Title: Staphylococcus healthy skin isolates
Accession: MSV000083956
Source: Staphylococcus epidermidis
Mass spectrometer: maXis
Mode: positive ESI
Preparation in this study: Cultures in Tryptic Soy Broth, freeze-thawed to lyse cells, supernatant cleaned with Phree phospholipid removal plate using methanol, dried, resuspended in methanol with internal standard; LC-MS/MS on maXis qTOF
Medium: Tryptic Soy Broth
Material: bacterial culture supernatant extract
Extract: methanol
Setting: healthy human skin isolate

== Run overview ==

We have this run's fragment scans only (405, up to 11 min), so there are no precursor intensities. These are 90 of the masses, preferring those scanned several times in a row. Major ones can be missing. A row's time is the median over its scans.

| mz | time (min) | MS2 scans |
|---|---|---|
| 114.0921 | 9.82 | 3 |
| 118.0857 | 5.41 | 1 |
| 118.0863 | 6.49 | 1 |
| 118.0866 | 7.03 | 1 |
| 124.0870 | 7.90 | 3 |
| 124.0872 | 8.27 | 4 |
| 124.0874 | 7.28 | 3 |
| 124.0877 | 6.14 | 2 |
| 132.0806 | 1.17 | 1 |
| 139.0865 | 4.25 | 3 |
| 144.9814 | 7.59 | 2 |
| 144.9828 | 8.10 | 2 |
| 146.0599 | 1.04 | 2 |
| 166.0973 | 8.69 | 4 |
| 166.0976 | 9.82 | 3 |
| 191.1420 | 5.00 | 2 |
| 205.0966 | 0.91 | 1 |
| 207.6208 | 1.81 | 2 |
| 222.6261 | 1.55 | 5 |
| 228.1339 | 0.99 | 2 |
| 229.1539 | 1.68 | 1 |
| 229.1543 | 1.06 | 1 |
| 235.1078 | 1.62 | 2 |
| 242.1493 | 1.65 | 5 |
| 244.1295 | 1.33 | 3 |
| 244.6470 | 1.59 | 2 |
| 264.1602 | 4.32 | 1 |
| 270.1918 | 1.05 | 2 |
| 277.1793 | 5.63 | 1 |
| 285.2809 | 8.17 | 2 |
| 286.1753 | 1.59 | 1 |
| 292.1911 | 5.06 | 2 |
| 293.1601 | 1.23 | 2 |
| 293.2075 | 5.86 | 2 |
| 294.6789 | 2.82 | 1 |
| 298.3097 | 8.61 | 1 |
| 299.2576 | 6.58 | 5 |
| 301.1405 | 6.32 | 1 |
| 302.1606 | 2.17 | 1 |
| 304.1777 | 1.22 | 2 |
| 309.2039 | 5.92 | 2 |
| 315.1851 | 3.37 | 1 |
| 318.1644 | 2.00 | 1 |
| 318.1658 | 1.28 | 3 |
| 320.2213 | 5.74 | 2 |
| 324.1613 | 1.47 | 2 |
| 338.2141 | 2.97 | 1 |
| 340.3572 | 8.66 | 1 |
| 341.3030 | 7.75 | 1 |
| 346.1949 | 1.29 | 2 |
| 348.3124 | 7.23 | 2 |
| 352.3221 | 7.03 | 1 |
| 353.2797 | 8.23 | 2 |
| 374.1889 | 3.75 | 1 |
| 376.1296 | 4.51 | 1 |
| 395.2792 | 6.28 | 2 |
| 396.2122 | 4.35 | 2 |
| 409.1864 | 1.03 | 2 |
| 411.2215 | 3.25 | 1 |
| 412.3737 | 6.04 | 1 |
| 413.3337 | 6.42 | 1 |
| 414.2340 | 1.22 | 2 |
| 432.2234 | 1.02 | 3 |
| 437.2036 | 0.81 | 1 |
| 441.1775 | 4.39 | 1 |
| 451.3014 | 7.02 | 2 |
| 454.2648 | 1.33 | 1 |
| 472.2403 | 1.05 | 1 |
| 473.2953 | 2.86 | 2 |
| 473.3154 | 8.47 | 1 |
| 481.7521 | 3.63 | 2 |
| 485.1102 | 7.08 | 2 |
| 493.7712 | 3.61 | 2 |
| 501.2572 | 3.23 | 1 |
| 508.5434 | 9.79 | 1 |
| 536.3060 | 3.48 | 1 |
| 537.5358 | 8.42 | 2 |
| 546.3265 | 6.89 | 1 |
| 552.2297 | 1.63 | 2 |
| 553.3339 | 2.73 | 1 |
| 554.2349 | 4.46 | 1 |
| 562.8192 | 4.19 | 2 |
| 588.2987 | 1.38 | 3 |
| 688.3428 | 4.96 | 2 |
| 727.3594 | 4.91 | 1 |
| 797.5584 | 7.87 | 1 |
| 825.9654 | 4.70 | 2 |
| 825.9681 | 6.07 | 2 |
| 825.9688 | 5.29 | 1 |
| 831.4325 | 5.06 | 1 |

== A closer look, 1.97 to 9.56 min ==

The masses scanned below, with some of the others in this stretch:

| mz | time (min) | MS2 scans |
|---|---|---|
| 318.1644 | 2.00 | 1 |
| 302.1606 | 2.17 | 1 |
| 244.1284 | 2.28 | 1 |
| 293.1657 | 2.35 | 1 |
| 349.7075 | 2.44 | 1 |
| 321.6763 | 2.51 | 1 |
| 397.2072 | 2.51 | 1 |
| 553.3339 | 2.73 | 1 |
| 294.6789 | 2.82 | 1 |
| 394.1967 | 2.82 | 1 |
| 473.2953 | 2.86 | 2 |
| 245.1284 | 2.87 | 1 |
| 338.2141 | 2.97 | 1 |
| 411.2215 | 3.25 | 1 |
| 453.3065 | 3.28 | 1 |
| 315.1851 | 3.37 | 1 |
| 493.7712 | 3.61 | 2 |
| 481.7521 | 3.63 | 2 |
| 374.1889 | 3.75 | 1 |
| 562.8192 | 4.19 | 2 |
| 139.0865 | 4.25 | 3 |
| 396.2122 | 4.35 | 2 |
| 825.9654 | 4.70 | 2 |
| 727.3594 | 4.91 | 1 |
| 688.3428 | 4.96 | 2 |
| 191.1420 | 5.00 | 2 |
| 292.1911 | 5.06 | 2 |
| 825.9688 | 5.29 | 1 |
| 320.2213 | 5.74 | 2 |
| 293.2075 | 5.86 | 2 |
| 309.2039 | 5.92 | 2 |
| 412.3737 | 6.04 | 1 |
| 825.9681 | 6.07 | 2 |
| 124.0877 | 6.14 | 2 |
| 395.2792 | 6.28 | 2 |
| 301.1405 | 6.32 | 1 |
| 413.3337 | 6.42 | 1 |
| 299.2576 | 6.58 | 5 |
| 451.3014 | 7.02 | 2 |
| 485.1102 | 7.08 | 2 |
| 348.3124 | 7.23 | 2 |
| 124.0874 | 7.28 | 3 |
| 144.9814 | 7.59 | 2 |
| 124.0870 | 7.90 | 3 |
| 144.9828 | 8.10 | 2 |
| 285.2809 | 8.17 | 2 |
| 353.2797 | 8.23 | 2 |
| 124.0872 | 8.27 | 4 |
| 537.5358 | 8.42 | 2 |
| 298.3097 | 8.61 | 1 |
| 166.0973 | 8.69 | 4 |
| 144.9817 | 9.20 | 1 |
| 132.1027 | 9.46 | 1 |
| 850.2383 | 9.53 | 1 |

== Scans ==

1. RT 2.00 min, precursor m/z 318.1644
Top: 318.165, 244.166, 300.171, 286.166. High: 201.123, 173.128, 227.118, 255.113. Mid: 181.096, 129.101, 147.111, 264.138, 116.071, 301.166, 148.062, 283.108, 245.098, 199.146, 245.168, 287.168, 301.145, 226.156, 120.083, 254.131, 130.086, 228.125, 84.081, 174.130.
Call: Likely formula C13H23N3O6 ([M+H]+, ion C13H24N3O6+). A better scan would help confirm this. Confidence 0.82.
Annotated peaks:
- 318.165 precursor
- 244.166 C11H22N3O3+ (loss of C2H2O3)
- 228.125 C11H18NO4+ (loss of C2H6N2O2)
- 226.156 C11H20N3O2+ (loss of C2H4O4)
- 201.123 C9H17N2O3+
- 199.146 C10H19N2O2+
- 181.096 C9H13N2O2+
- 173.128 C8H17N2O2+
- 147.111 C6H15N2O2+
- 130.086 C6H12NO2+
- 129.101 C6H13N2O+
- 116.071 C5H10NO2+
- 84.081 C5H10N+

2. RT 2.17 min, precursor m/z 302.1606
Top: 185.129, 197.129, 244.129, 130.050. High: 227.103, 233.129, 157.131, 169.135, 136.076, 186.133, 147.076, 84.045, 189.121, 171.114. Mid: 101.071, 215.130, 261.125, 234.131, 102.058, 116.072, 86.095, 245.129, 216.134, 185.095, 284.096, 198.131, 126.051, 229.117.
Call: By mass alone: 116.072 C5H10NO2+, 101.071 C4H9N2O+, 86.095 C5H12N+. Formula candidates: C15H20N5O2+ 0.19. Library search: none.

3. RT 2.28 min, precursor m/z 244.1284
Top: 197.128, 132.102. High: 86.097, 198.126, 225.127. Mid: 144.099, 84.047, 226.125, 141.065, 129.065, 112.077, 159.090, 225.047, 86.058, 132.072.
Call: Composition C10H18N3O4+; not identified further.

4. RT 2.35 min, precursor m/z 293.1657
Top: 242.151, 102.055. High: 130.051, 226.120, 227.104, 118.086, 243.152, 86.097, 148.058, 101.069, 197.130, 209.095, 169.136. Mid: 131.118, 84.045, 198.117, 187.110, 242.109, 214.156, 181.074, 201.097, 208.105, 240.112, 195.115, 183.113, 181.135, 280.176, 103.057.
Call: By mass alone: 118.086 C5H12NO2+, 102.055 C4H8NO2+, 101.069 C4H9N2O+, 86.097 C5H12N+, 84.045 C4H6NO+. Often a marker: 86.097 (leucine or isoleucine immonium); isomers are possible. Formula: undetermined. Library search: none.

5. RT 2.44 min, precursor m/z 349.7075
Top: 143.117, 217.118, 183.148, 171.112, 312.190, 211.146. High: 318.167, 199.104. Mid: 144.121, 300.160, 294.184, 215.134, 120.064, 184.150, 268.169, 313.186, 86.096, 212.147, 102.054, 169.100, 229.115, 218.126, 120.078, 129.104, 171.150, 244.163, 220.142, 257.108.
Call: By mass alone: 120.064 C4H10NO3+, 102.054 C4H8NO2+, 86.096 C5H12N+. Formula: undetermined. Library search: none.

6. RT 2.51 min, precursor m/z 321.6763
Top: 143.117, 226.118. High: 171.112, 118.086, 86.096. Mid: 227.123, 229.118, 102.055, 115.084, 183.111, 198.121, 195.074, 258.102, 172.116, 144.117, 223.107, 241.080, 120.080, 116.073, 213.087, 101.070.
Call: By mass alone: 118.086 C5H12NO2+, 102.055 C4H8NO2+, 86.096 C5H12N+. Often a marker: 86.096 (leucine or isoleucine immonium); isomers are possible. Formula: undetermined. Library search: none.

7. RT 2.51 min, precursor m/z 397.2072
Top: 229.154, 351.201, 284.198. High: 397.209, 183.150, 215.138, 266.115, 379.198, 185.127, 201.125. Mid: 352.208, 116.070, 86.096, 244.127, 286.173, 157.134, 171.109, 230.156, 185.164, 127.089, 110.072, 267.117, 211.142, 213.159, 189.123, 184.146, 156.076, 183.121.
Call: Likely formula C18H28N4O6 ([M+H]+, ion C18H29N4O6+). Confidence 0.86.
Annotated peaks:
- 397.209 precursor
- 379.198 C18H27N4O5+ (loss of H2O)
- 351.201 C17H27N4O4+ (loss of CH2O2)
- 286.173 C13H24N3O4+
- 284.198 C14H26N3O3+
- 244.127 C10H18N3O4+
- 229.154 C11H21N2O3+
- 215.138 C10H19N2O3+
- 213.159 C11H21N2O2+
- 201.125 C9H17N2O3+
- 189.123 C8H17N2O3+
- 185.164 C10H21N2O+
- 185.127 C9H17N2O2+
- 183.150 C10H19N2O+
- 157.134 C8H17N2O+
- 156.076 C6H10N3O2+
- 116.070 C5H10NO2+
- 110.072 C5H8N3+
- 86.096 C5H12N+
Structure candidates for C18H28N4O6 [M+H]+, most likely first:
- CCC(C)C(NC(=O)C1CCCN1C(=O)CNC(=O)C1CCC(=O)N1)C(=O)O (in silico): 0.06
- CC(C)CC(NC(=O)C1CCCN1C(=O)CNC(=O)C1CCC(=O)N1)C(=O)O (in silico): 0.04
- none of these: 0.90

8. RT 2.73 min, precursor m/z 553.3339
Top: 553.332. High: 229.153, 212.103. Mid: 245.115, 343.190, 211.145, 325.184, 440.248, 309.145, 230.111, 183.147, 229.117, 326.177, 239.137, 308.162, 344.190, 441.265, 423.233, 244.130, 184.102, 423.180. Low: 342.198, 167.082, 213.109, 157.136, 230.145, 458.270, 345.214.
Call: Likely formula C26H44N6O7 ([M+H]+, ion C26H45N6O7+). Confidence 0.92. Likely class: Peptidomimetics. A better scan would help confirm this.
Annotated peaks:
- 553.332 precursor
- 458.270 C24H36N5O4+
- 440.248 C20H34N5O6+
- 344.190 C14H26N5O5+
- 309.145 C15H21N2O5+
- 308.162 C15H22N3O4+
- 244.130 C10H18N3O4+
- 229.153 C11H21N2O3+
- 212.103 C9H14N3O3+
- 211.145 C11H19N2O2+
- 167.082 C8H11N2O2+

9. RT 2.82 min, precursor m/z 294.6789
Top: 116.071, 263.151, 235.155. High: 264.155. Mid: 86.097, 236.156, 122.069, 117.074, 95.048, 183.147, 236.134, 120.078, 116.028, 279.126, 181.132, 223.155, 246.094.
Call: By mass alone: 86.097 C5H12N+. Formula: undetermined. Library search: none.

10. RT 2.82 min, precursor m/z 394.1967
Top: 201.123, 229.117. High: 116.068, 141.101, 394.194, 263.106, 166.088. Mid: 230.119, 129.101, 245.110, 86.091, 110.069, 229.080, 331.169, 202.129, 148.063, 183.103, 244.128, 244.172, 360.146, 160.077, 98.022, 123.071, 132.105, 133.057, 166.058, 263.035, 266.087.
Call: Likely formula C19H27N3O6 ([M+H]+, ion C19H28N3O6+). A better scan would help confirm this. Confidence 0.74.
Annotated peaks:
- 394.194 precursor
- 331.169 C18H23N2O4+ (loss of CH5NO2)
- 263.106 C18H15O2+
- 245.110 C10H17N2O5+
- 244.128 C10H18N3O4+
- 229.117 C10H17N2O4+
- 229.080 C9H13N2O5+
- 201.123 C9H17N2O3+
- 183.103 C10H15O3+
- 166.088 C9H12NO2+
- 141.101 C7H13N2O+
- 129.101 C6H13N2O+
- 110.069 C5H8N3+
- 98.022 C4H4NO2+
Structure candidates for C19H27N3O6 [M+H]+, most likely first:
- Asp-Leu-Phe, CC(C)CC(NC(=O)C(N)CC(=O)O)C(=O)NC(Cc1ccccc1)C(=O)O: 0.07
- Glu-Val-Phe, CC(C)C(NC(=O)C(N)CCC(=O)O)C(=O)NC(Cc1ccccc1)C(=O)O: 0.07
- Asp-Ile-Phe, CCC(C)C(NC(=O)C(N)CC(=O)O)C(=O)NC(Cc1ccccc1)C(=O)O: 0.05
- none of these: 0.81

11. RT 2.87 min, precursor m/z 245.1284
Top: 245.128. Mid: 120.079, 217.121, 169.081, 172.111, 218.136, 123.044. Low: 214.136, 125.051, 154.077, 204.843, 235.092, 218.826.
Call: [M+H]+ of C14H16N2O2; a weak lead is cyclo(L-Phe-D-Pro), O=C1NC(Cc2ccccc2)C(=O)N2CCCC12 or something close to it. Confidence 0.60. Likely class: Carboxylic acids and derivatives.
Annotated peaks:
- 245.128 precursor
- 172.111 C12H14N+ (loss of C2H3NO2)
- 123.044 C7H7O2+
- 120.079 C8H10N+
Structure candidates for C14H16N2O2 [M+H]+, most likely first:
- cyclo(L-Phe-D-Pro), O=C1NC(Cc2ccccc2)C(=O)N2CCCC12: 0.39
- none of these: 0.61

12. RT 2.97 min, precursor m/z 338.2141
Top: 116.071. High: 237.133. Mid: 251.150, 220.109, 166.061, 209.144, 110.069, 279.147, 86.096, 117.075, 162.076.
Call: By mass alone: 116.071 C5H10NO2+, 86.096 C5H12N+. Formula candidates: C15H32NO7+ 0.10. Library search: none.

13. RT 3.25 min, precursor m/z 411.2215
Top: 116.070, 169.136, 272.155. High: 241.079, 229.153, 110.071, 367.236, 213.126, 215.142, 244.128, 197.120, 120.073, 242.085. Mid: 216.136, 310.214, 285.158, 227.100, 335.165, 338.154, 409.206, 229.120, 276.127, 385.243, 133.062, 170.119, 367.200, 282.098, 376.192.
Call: By mass alone: 170.119 C9H16NO2+, 116.070 C5H10NO2+. Formula: undetermined. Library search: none.

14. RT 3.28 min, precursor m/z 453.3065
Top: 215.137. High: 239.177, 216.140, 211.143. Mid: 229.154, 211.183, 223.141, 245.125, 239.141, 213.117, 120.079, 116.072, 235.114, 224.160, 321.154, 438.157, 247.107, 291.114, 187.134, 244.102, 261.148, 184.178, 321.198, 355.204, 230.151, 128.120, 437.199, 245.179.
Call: Best ion formula, uncertain: C23H41N4O5+. A better scan would help confirm this. Confidence 0.76.
Annotated peaks:
- 321.198 C21H25N2O+
- 261.148 C16H21O3+
- 247.107 C13H15N2O3+
- 245.125 C9H17N4O4+
- 229.154 C11H21N2O3+
- 224.160 C8H22N3O4+
- 215.137 C10H19N2O3+
- 213.117 C5H17N4O5+
- 211.143 C11H19N2O2+
- 187.134 C10H19O3+
- 120.079 C8H10N+

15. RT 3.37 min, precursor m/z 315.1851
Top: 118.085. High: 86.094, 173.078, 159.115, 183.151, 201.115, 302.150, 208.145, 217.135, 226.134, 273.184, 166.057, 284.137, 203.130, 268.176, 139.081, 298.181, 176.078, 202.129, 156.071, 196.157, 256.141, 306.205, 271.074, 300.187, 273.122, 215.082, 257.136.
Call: By mass alone: 118.085 C5H12NO2+. Formula: undetermined. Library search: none.

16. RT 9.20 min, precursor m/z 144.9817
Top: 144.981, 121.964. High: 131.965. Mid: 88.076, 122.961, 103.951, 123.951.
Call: Reads as inorganic or metal-containing ion. Confidence 0.80.

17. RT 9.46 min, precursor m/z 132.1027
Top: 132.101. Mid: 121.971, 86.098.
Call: Composition C6H14NO2+; not identified further. A better scan would help confirm this.

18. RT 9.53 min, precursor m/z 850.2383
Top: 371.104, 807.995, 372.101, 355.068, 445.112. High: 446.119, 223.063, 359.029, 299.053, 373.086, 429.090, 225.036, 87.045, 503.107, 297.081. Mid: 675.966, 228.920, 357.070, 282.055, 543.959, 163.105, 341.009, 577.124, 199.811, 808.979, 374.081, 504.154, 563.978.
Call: Reads as siloxane background ion. A better scan would help confirm this. Confidence 0.74.

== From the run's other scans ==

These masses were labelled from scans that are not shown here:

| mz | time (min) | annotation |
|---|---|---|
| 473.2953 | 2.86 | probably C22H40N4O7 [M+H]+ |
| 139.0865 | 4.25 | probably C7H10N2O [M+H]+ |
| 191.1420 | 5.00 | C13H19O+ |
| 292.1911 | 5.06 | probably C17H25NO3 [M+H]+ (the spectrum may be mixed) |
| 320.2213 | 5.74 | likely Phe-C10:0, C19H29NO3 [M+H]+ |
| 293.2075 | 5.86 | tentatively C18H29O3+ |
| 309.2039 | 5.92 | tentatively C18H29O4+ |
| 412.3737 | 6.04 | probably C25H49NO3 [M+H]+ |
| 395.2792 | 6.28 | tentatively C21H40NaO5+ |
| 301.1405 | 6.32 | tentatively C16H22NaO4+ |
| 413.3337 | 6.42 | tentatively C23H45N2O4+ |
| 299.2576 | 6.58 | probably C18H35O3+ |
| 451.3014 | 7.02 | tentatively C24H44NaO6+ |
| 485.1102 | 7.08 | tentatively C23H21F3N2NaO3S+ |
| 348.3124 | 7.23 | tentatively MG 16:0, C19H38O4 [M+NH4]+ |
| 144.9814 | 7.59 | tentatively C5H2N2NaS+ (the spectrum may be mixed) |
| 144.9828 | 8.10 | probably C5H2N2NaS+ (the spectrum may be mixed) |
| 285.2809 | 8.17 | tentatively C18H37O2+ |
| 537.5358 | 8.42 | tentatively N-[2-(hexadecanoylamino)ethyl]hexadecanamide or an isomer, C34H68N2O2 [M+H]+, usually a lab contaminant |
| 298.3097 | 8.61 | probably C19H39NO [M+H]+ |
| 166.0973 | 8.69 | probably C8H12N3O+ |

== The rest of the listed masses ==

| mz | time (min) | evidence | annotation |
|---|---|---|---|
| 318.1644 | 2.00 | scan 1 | probably C13H23N3O6 [M+H]+ |
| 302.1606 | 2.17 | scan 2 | unknown |
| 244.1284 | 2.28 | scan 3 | probably C10H18N3O4+ |
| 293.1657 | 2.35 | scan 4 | unknown |
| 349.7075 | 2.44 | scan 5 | unknown |
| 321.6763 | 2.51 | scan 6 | unknown |
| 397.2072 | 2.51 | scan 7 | probably C18H28N4O6 [M+H]+ |
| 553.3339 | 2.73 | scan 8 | probably C26H44N6O7 [M+H]+ |
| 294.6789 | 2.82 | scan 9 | unknown |
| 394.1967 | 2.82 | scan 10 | probably C19H27N3O6 [M+H]+ |
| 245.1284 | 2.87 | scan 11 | tentatively cyclo(L-Phe-D-Pro) or an isomer, C14H16N2O2 [M+H]+ |
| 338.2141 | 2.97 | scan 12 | unknown |
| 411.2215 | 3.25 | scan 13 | unknown |
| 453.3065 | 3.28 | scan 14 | tentatively C23H41N4O5+ |
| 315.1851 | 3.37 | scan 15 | unknown |
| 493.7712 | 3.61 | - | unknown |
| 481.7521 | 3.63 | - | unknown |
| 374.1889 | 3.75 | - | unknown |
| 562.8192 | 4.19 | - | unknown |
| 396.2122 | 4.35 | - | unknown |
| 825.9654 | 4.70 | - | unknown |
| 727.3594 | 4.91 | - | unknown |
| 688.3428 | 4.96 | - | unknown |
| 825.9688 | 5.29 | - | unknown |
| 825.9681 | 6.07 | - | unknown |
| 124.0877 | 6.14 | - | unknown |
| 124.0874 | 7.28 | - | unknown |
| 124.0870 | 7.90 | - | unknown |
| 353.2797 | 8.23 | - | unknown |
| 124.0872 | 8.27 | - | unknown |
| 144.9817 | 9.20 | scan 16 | probably an inorganic or metal-containing ion |
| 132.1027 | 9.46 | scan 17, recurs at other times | probably C6H14NO2+ (perhaps background, or a peak's tail) |
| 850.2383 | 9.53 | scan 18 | probably a siloxane background ion |